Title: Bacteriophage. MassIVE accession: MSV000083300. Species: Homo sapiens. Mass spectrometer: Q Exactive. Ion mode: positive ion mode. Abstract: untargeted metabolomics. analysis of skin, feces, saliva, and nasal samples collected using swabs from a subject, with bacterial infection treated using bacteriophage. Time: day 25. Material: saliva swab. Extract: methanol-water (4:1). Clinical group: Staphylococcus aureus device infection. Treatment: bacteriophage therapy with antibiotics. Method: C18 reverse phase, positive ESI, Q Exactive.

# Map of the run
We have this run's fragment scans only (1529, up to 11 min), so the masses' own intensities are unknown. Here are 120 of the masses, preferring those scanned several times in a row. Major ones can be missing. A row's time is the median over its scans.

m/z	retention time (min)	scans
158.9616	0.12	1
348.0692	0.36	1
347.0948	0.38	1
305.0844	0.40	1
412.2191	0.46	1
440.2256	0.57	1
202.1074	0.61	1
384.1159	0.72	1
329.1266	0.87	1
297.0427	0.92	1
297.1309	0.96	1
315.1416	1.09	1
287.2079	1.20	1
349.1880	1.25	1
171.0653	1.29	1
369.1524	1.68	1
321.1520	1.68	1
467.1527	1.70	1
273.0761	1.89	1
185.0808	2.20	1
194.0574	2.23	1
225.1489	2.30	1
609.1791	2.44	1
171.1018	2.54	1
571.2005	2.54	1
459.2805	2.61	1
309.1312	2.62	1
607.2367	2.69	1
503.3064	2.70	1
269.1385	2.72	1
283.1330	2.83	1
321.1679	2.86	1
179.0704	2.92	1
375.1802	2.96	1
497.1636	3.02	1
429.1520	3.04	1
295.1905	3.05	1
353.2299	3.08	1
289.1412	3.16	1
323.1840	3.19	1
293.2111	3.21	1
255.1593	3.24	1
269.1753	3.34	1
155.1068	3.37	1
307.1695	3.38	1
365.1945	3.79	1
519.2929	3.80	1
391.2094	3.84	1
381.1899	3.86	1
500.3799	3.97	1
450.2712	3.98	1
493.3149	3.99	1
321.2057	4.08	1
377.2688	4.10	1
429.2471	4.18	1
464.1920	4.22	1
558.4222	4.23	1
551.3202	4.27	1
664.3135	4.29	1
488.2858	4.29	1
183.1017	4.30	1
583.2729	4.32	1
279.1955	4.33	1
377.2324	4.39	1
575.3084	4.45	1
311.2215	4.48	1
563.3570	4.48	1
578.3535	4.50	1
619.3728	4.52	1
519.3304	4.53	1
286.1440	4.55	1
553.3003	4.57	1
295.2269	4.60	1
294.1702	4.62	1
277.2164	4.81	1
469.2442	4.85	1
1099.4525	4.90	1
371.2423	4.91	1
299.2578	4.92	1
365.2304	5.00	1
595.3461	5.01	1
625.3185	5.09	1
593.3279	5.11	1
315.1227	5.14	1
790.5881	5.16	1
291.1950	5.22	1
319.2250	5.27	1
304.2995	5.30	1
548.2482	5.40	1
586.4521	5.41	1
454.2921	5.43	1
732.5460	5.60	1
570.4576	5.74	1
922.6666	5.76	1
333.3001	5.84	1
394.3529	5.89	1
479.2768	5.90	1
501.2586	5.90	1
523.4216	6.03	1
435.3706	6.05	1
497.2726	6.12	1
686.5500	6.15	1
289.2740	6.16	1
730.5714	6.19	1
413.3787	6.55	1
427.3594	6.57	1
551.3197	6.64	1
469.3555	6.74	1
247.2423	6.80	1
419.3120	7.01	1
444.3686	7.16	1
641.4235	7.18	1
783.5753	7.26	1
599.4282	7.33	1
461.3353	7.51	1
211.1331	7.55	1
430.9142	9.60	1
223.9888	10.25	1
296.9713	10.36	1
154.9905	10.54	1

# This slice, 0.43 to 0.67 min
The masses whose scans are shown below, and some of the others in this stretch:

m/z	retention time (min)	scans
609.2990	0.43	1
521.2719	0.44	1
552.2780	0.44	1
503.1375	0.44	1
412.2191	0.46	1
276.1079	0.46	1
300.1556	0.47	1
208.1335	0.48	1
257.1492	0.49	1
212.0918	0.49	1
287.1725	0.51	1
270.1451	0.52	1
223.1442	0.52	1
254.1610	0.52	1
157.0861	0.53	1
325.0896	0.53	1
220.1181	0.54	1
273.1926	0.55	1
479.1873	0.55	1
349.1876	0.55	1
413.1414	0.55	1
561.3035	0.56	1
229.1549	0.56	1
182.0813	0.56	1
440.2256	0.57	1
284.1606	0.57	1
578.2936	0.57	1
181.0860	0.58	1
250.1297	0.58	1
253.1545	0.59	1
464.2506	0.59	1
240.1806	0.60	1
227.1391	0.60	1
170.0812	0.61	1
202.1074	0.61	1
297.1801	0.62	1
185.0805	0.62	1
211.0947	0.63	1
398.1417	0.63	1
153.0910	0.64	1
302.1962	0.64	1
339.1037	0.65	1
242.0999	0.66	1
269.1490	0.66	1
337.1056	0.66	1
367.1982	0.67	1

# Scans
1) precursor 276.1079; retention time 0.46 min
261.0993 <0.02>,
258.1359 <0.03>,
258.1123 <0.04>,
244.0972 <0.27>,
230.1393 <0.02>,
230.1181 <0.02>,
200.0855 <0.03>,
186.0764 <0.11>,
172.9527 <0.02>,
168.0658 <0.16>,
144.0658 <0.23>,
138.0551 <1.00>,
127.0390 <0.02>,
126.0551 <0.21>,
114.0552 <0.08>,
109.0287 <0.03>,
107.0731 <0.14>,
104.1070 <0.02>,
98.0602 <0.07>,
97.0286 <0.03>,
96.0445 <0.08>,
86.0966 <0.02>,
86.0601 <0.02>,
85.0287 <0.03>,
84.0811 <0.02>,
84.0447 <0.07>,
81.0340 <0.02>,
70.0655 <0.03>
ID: [M+H-H2O]+ of C11H19NO8; a weak lead is N-Acetylmuramic Acid, CC(=O)NC1C(O)OC(CO)C(O)C1OC(C)C(=O)O or something close to it.
Peak formulas, by exact mass:
84.0447: C4H6NO+
96.0445: C5H6NO+
98.0602: C5H8NO+
107.0731: C7H9N+•
114.0552: C5H8NO2+
126.0551: C6H8NO2+
138.0551: C7H8NO2+
144.0658: C6H10NO3+
168.0658: C8H10NO3+
186.0764: C8H12NO4+ loss of C3H6O3
Candidates, with the chance of each:
N-Acetylmuramic Acid, CC(=O)NC1C(O)OC(CO)C(O)C1OC(C)C(=O)O as [M+H-H2O]+ 41%
CC(O)=NC1C2OCC(O2)C(O)C1OC(C)C(=O)O as [M+H]+ 19%
C=CC(=O)N(C(C)=O)C1C(O)OC(CO)C(O)C1O as [M+H]+ 6%
CC(=O)N(C(=O)C(C)O)C1C(O)OC(CO)C(O)C1O as [M+H-H2O]+ (in silico) 3%
other 31%

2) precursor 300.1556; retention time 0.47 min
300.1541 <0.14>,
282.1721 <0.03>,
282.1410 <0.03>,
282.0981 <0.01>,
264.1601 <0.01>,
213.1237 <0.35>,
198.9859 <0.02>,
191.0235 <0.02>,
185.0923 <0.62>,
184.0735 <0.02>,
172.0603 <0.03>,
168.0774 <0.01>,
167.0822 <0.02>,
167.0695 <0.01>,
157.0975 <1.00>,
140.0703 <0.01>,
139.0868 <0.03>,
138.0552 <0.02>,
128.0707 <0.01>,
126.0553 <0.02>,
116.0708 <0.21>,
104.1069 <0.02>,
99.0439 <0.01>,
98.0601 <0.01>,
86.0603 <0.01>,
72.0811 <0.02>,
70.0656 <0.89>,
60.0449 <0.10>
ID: Likely Ser-Pro-Pro, NC(CO)C(=O)N1CCCC1C(=O)N1CCCC1C(=O)O or a close isomer (C13H21N3O5, [M+H]+).
Peak formulas, by exact mass:
60.0449: C2H6NO+
70.0656: C4H8N+
116.0708: C5H10NO2+
157.0975: C7H13N2O2+
185.0923: C8H13N2O3+
213.1237: C10H17N2O3+ loss of C3H5NO2
300.1541: C13H22N3O5+ precursor

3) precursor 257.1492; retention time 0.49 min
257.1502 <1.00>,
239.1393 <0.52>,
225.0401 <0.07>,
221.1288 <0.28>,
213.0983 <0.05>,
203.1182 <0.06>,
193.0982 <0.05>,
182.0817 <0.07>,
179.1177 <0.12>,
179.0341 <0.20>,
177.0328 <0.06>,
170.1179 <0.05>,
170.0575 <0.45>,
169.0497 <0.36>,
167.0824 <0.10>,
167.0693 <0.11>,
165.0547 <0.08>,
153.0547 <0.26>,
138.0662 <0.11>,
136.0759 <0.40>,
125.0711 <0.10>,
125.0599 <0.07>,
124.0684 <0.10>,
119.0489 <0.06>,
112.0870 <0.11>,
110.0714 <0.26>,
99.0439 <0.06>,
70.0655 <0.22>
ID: Tentative composition C12H21N2O4+. Another ion of the same compound would help confirm this.
Peak formulas, by exact mass:
70.0655: C4H8N+
99.0439: C5H7O2+
119.0489: C8H7O+
125.0599: C7H9O2+
125.0711: C6H9N2O+
136.0759: C8H10NO+
153.0547: C8H9O3+
165.0547: C9H9O3+
167.0824: C8H11N2O2+ loss of C4H10O2
169.0497: C8H9O4+ loss of C4H12N2
170.0575: C8H10O4+•
170.1179: C9H16NO2+ loss of C3H5NO2
179.1177: C10H15N2O+ loss of C2H6O3
182.0817: C9H12NO3+ loss of C3H9NO
193.0982: C10H13N2O2+
203.1182: C12H15N2O+ loss of 3 H2O
221.1288: C12H17N2O2+ loss of 2 H2O
239.1393: C12H19N2O3+ loss of H2O
257.1502: C12H21N2O4+ precursor

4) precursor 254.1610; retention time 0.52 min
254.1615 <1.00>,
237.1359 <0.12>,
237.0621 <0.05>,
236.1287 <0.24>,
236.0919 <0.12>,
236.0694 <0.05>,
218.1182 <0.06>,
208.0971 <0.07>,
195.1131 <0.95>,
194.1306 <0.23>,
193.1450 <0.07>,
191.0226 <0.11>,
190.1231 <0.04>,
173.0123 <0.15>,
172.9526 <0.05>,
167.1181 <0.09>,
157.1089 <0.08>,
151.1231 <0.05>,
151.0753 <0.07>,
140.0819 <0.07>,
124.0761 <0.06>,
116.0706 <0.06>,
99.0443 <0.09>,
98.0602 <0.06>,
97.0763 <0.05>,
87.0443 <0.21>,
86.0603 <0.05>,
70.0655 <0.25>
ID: Tentative composition C11H20N5O2+.
Peak formulas, by exact mass:
70.0655: C4H8N+
86.0603: C4H8NO+
87.0443: C4H7O2+
97.0763: C5H9N2+
98.0602: C5H8NO+
99.0443: C5H7O2+
116.0706: C5H10NO2+
124.0761: C7H10NO+
140.0819: C6H10N3O+
151.1231: C9H15N2+
157.1089: C6H13N4O+ loss of C5H7NO
167.1181: C9H15N2O+ loss of C2H5N3O
193.1450: C10H17N4+ loss of CH3NO2
195.1131: C10H15N2O2+ loss of CH5N3
237.1359: C11H17N4O2+ loss of NH3
254.1615: C11H20N5O2+ precursor
Candidates for C11H19N5O2 [M+H]+, with the chance of each:
Verpacamide A, NC(N)=NCCCC1NC(=O)C2CCCN2C1=O 38%
other 62%

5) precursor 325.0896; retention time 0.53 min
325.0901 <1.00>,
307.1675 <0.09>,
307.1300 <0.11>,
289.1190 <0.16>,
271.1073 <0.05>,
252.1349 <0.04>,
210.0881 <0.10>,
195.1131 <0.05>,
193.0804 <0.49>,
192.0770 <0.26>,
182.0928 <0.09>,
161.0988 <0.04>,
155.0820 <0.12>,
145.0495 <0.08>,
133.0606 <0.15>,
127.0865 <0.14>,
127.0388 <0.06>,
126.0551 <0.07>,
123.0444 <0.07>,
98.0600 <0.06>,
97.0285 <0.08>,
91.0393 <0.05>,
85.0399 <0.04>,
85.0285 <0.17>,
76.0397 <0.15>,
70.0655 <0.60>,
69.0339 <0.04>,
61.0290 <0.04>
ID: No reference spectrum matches. Formula: undetermined. By mass alone: 155.0820 C7H11N2O2+, 127.0865 C6H11N2O+, 127.0388 C6H7O3+, 126.0551 C6H8NO2+, 123.0444 C7H7O2+, 98.0600 C5H8NO+, 97.0285 C5H5O2+, 91.0393 C3H7O3+, 85.0399 C3H5N2O+, 85.0285 C4H5O2+, 76.0397 C2H6NO2+, 70.0655 C4H8N+, 69.0339 C4H5O+, 61.0290 C2H5O2+.

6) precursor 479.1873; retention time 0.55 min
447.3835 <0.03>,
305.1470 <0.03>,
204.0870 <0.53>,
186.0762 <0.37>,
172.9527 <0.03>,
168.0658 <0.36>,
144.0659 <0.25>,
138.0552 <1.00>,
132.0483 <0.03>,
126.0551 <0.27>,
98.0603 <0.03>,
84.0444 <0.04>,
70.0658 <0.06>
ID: Likely (NAG)(NAM)-None, CC(=O)NC1C(OC2C(CO)OC(O)C(NC(C)=O)C2OC(C)C(=O)O)OC(CO)C(O)C1O or a close isomer (C19H32N2O13, [M+H-H2O]+).
Peak formulas, by exact mass:
70.0658: C4H8N+
126.0551: C6H8NO2+
138.0552: C7H8NO2+
144.0659: C6H10NO3+
168.0658: C8H10NO3+
186.0762: C8H12NO4+
204.0870: C8H14NO5+
Candidates, with the chance of each:
(NAG)(NAM)-None, CC(=O)NC1C(OC2C(CO)OC(O)C(NC(C)=O)C2OC(C)C(=O)O)OC(CO)C(O)C1O as [M+H-H2O]+ 48%
(NAG)(anNAM)-None, CC(=O)NC1C(OC2C3COC(O3)C(NC(C)=O)C2OC(C)C(=O)O)OC(CO)C(O)C1O as [M+H]+ 7%
beta-MurNAc-(1->4)-GlcpNAc, CC(=O)NC1C(O)OC(CO)C(OC2OC(CO)C(O)C(OC(C)C(=O)O)C2NC(C)=O)C1O as [M+H-H2O]+ 7%
CC(=O)NC1C(OC(=O)C(C)OC2C(O)C(CO)OC(O)C2NC(C)=O)OC(CO)C(O)C1O as [M+H-H2O]+ 3%
other 35%

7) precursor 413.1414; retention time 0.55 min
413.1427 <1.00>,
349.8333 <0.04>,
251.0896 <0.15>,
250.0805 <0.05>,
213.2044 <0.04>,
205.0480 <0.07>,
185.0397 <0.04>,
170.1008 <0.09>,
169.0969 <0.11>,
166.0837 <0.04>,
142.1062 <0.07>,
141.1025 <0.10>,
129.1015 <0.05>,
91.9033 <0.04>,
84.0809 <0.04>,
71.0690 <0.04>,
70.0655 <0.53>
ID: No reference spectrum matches. Candidate ion formulas, none certain: C15H21N6O8+ 0.19. Mass differences fit C6H10O5 to 251.0896. By mass alone: 141.1025 C7H13N2O+, 84.0809 C5H10N+, 70.0655 C4H8N+.

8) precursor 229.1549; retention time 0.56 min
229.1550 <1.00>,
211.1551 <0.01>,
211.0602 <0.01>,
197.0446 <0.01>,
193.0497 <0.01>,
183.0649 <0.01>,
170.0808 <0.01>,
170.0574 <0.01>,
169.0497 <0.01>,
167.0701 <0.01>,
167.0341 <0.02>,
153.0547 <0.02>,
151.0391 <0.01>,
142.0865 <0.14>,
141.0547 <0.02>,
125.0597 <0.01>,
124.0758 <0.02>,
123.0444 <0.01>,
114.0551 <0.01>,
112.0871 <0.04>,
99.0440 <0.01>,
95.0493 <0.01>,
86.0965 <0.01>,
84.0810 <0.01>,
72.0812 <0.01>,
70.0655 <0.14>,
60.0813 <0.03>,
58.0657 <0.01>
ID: Ion C11H21N2O3+, likely [M+H]+ of C11H20N2O3; structure open. Class: Carboxylic acids and derivatives.
Peak formulas, by exact mass:
58.0657: C3H8N+
60.0813: C3H10N+
70.0655: C4H8N+
72.0812: C4H10N+
84.0810: C5H10N+
86.0965: C5H12N+
95.0493: C6H7O+
99.0440: C5H7O2+
114.0551: C5H8NO2+
123.0444: C7H7O2+
124.0758: C7H10NO+
125.0597: C7H9O2+
141.0547: C7H9O3+ loss of C4H12N2
142.0865: C7H12NO2+ loss of C4H9NO
170.0808: C8H12NO3+ loss of C3H9N
229.1550: C11H21N2O3+ precursor

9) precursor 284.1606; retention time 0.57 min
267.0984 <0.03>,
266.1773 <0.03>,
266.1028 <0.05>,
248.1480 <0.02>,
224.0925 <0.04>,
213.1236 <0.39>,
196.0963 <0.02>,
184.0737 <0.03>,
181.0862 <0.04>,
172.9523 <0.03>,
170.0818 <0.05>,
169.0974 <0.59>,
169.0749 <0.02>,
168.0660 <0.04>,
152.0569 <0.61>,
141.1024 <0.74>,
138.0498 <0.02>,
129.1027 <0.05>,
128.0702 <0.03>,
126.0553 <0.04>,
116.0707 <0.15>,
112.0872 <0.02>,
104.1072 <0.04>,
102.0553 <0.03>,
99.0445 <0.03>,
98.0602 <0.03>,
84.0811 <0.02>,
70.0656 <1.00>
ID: Likely Ala-Pro-Pro, CC(N)C(=O)N1CCCC1C(=O)N1CCCC1C(=O)O or a close isomer (C13H21N3O4, [M+H]+).
Peak formulas, by exact mass:
70.0656: C4H8N+
104.1072: C5H14NO+
116.0707: C5H10NO2+
129.1027: C6H13N2O+
141.1024: C7H13N2O+
169.0974: C8H13N2O2+
170.0818: C8H12NO3+
213.1236: C10H17N2O3+ loss of C3H5NO
224.0925: C11H14NO4+ loss of C2H8N2

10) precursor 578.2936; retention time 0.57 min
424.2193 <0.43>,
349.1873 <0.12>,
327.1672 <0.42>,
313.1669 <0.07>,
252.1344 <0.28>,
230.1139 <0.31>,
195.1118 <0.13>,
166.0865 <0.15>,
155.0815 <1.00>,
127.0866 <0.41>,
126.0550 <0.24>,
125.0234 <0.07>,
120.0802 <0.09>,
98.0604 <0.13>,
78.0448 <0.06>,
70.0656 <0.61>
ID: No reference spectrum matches. Formula: undetermined. By mass alone: 155.0815 C7H11N2O2+, 127.0866 C6H11N2O+, 126.0550 C6H8NO2+, 125.0234 C6H5O3+, 98.0604 C5H8NO+, 70.0656 C4H8N+.

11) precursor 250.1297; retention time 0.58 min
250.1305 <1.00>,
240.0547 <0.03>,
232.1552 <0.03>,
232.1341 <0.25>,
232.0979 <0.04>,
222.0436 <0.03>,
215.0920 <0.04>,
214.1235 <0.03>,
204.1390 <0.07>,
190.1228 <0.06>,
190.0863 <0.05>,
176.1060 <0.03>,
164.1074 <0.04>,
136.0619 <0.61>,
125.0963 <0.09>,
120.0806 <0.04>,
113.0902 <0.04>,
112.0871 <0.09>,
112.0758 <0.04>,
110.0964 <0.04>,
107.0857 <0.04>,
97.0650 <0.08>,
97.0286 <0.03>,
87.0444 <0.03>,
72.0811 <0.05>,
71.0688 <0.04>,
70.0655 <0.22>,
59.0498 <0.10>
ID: Ion C11H16N5O2+, likely [M+H]+ of C11H15N5O2; structure open. A better scan would help confirm this.
Peak formulas, by exact mass:
59.0498: C3H7O+
70.0655: C4H8N+
72.0811: C4H10N+
87.0444: C4H7O2+
97.0286: C5H5O2+
97.0650: C6H9O+
107.0857: C8H11+
110.0964: C7H12N+
112.0758: C6H10NO+
112.0871: C5H10N3+
120.0806: C8H10N+
125.0963: C8H13O+
136.0619: C5H6N5+
250.1305: C11H16N5O2+ precursor

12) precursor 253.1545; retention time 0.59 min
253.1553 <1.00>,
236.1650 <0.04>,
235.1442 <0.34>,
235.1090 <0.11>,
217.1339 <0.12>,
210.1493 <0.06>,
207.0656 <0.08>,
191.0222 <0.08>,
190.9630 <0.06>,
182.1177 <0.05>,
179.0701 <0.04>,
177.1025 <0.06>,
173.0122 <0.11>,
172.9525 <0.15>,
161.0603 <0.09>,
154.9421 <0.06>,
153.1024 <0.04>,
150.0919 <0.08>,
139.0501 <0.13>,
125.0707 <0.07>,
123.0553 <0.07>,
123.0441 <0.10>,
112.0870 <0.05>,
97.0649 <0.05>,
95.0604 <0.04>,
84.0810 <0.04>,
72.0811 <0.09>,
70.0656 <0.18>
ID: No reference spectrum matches. Formula: undetermined. Mass differences fit H2O to 235.1442, 2 H2O to 217.1339, HNCO to 210.1493. By mass alone: 153.1024 C8H13N2O+, 150.0919 C9H12NO+, 139.0501 C6H7N2O2+, 123.0553 C6H7N2O+, 123.0441 C7H7O2+, 97.0649 C6H9O+, 95.0604 C5H7N2+, 84.0810 C5H10N+, 72.0811 C4H10N+, 70.0656 C4H8N+.

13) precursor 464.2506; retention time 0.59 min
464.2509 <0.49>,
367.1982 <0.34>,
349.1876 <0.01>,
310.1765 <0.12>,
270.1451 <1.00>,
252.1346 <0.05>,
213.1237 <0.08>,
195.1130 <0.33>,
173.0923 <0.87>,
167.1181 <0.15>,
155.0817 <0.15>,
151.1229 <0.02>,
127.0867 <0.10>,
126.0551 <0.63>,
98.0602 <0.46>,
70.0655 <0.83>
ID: Likely O=C(O)CNC(=O)C1CCCN1C(=O)C1CCCN1C(=O)C1CCCN1C(=O)C1CCCN1 or a close isomer (C22H33N5O6, [M+H]+). Class: Polypeptides.
Peak formulas, by exact mass:
70.0655: C4H8N+
98.0602: C5H8NO+
126.0551: C6H8NO2+
127.0867: C6H11N2O+
155.0817: C7H11N2O2+
167.1181: C9H15N2O+
173.0923: C7H13N2O3+
195.1130: C10H15N2O2+
213.1237: C10H17N2O3+
252.1346: C12H18N3O3+
270.1451: C12H20N3O4+
310.1765: C15H24N3O4+
367.1982: C17H27N4O5+ loss of C5H7NO
464.2509: C22H34N5O6+ precursor

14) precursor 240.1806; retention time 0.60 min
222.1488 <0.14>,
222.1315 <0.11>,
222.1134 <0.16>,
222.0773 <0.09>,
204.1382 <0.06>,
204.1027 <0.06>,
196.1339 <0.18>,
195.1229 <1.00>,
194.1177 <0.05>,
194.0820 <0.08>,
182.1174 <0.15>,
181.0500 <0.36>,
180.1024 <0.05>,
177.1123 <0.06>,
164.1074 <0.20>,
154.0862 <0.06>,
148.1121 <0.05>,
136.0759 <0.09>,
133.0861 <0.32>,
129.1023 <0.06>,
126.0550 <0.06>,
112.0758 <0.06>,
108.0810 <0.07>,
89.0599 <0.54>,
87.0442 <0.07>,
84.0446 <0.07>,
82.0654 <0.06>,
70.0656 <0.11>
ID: Ion C10H26NO5+, likely [M+NH4]+ of C10H22O5; structure open. A better scan would help confirm this.
Peak formulas, by exact mass:
87.0442: C4H7O2+
89.0599: C4H9O2+
177.1123: C8H17O4+
195.1229: C8H19O5+ loss of C2H7N
Candidates for C10H22O5 [M+NH4]+, with the chance of each:
3,6,9,12-Tetraoxatetradecan-1-ol, CCOCCOCCOCCOCCO 39%
other 61%

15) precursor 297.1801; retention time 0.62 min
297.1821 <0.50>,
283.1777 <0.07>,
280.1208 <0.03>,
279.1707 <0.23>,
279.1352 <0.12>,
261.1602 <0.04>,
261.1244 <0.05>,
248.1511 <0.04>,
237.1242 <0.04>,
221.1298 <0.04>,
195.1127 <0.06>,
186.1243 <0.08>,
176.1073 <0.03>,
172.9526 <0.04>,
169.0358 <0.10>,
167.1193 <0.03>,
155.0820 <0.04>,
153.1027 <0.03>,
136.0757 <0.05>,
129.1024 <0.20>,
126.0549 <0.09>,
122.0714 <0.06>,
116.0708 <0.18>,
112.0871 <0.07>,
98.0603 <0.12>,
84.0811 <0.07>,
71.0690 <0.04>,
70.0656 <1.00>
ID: Tentative composition C15H25N2O4+. A better scan would help confirm this.
Peak formulas, by exact mass:
70.0656: C4H8N+
84.0811: C5H10N+
98.0603: C5H8NO+
116.0708: C5H10NO2+
126.0549: C6H8NO2+
129.1024: C6H13N2O+
136.0757: C8H10NO+
195.1127: C10H15N2O2+
279.1707: C15H23N2O3+ loss of H2O
297.1821: C15H25N2O4+ precursor

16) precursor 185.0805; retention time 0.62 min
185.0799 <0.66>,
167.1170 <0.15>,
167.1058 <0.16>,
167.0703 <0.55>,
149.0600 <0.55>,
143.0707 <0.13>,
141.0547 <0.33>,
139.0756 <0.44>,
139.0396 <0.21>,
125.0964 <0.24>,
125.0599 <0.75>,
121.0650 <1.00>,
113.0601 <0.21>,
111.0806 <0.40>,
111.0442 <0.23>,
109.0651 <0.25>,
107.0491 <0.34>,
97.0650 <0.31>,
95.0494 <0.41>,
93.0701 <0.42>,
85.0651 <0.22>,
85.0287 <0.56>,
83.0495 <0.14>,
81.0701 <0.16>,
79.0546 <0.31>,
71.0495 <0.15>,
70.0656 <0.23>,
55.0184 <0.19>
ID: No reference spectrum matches. Formula: undetermined. Mass differences fit H2O to 167.0703, 2 H2O to 149.0600, C2H4O2 to 125.0599, CH2O2 + H2O to 121.0650. By mass alone: 143.0707 C7H11O3+, 141.0547 C7H9O3+, 139.0396 C7H7O3+, 125.0964 C8H13O+, 125.0599 C7H9O2+, 121.0650 C8H9O+, 113.0601 C6H9O2+, 111.0806 C7H11O+, 111.0442 C6H7O2+, 109.0651 C7H9O+, 107.0491 C7H7O+, 97.0650 C6H9O+, 95.0494 C6H7O+, 93.0701 C7H9+, 85.0651 C5H9O+, 85.0287 C4H5O2+, 83.0495 C5H7O+, 81.0701 C6H9+, 79.0546 C6H7+, 71.0495 C4H7O+, 55.0184 C3H3O+.

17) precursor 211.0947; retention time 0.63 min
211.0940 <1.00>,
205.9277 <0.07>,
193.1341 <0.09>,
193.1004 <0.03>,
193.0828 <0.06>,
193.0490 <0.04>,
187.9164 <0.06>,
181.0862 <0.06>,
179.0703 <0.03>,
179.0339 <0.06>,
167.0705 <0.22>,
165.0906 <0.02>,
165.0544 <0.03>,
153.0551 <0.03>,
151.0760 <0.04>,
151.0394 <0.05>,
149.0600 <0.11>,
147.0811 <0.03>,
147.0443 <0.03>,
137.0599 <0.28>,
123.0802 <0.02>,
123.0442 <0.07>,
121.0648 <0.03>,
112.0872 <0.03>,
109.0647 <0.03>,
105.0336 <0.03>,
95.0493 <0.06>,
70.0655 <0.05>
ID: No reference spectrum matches. Formula: undetermined. By mass alone: 153.0551 C8H9O3+, 123.0802 C8H11O+, 123.0442 C7H7O2+, 121.0648 C8H9O+, 112.0872 C5H10N3+, 109.0647 C7H9O+, 70.0655 C4H8N+.

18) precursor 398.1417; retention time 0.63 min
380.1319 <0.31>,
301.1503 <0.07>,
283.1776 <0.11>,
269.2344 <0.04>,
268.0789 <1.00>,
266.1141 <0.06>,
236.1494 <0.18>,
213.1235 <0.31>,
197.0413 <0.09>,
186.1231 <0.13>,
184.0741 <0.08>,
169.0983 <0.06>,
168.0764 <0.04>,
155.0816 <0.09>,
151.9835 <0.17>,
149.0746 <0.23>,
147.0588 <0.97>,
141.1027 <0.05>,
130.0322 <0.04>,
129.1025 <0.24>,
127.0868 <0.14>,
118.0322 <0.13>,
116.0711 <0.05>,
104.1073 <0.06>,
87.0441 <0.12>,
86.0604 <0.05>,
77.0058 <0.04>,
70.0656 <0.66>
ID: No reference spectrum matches. Candidate ion formulas, none certain: C14H28N3O6S2+ 0.19. Mass differences fit H2O to 380.1319. By mass alone: 155.0816 C7H11N2O2+, 129.1025 C6H13N2O+, 127.0868 C6H11N2O+, 116.0711 C5H10NO2+, 104.1073 C5H14NO+, 87.0441 C4H7O2+, 70.0656 C4H8N+.

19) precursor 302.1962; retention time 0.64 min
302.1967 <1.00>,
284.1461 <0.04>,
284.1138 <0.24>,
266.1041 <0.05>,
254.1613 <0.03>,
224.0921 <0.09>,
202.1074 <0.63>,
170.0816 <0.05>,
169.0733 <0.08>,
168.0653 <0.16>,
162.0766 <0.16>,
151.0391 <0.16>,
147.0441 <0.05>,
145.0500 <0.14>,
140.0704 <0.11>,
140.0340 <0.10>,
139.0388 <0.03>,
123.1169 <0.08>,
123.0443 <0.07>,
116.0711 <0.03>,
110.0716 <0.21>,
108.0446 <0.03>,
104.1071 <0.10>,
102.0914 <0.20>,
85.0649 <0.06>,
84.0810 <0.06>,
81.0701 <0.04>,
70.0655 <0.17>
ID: [M+H]+ of C15H27NO5; best candidate, uncertain: CC1(C)CC(OC(=O)CCC(=O)O)CC(C)(C)N1CCO. A better scan would help confirm this.
Peak formulas, by exact mass:
70.0655: C4H8N+
81.0701: C6H9+
84.0810: C5H10N+
85.0649: C5H9O+
102.0914: C5H12NO+
104.1071: C5H14NO+
108.0446: C6H6NO+
116.0711: C5H10NO2+
123.0443: C7H7O2+
123.1169: C9H15+
139.0388: C7H7O3+
140.0340: C6H6NO3+
140.0704: C7H10NO2+
145.0500: C6H9O4+
147.0441: C9H7O2+
151.0391: C8H7O3+
162.0766: C6H12NO4+
169.0733: C8H11NO3+•
170.0816: C8H12NO3+
202.1074: C9H16NO4+
302.1967: C15H28NO5+ precursor
Candidates for C15H27NO5 [M+H]+, with the chance of each:
CC1(C)CC(OC(=O)CCC(=O)O)CC(C)(C)N1CCO 52%
CC1(C)CC(O)CC(C)(C)N1CCOC(=O)CCC(=O)O 4%
CCON1C(C)(C)CC(OC(=O)CCC(=O)O)CC1(C)C 3%
CC(O)N1C(C)(C)CC(OC(=O)CCC(=O)O)CC1(C)C 3%
other 38%

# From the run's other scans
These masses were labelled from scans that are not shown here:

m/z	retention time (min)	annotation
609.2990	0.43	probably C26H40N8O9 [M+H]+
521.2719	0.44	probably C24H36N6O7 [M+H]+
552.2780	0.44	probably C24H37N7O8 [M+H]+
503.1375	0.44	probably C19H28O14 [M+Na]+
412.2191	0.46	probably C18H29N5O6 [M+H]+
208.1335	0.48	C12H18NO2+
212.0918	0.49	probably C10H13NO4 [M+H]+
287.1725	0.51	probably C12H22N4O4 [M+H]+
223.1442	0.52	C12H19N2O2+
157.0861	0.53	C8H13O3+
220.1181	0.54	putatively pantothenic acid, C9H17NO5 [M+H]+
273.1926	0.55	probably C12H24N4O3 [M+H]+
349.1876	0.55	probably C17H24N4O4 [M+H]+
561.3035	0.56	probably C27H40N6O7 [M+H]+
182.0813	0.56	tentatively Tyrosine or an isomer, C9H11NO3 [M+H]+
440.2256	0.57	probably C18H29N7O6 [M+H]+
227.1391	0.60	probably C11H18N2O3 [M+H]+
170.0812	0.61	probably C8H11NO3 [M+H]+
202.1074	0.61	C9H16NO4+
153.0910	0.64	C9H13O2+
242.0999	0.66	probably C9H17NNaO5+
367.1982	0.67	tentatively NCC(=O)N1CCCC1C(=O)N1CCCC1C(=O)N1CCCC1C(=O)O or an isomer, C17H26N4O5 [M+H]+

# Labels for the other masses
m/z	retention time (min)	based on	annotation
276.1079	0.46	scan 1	tentatively N-Acetylmuramic Acid or an isomer, C11H19NO8 [M+H-H2O]+
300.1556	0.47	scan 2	likely Ser-Pro-Pro or an isomer, C13H21N3O5 [M+H]+
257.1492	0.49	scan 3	tentatively C12H21N2O4+
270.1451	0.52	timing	probably [M+H-NH3]+ of the molecule that gives 287.1725 (C12H22N4O4)
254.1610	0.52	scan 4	tentatively C11H20N5O2+
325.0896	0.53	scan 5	not assigned
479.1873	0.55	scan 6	likely (NAG)(NAM)-None or an isomer, C19H32N2O13 [M+H-H2O]+
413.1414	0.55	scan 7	not assigned
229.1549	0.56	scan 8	probably C11H20N2O3 [M+H]+
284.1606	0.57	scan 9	likely Ala-Pro-Pro or an isomer, C13H21N3O4 [M+H]+
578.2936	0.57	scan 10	not assigned
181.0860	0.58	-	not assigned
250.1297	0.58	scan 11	probably C11H15N5O2 [M+H]+
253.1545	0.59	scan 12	not assigned
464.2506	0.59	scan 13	likely O=C(O)CNC(=O)C1CCCN1C(=O)C1CCCN1C(=O)C1CCCN1C(=O)C1CCCN1 or an isomer, C22H33N5O6 [M+H]+
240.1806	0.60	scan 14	probably C10H22O5 [M+NH4]+
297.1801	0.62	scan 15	tentatively C15H25N2O4+
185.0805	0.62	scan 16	not assigned
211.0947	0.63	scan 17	not assigned
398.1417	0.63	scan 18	not assigned
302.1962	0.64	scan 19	tentatively CC1(C)CC(OC(=O)CCC(=O)O)CC(C)(C)N1CCO, C15H27NO5 [M+H]+, usually a lab contaminant
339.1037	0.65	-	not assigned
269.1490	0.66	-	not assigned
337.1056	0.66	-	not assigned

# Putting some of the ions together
- At 0.51 min, 2 masses probably come from one molecule, C12H22N4O4: 287.1725 [M+H]+ and 270.1451 [M+H-NH3]+.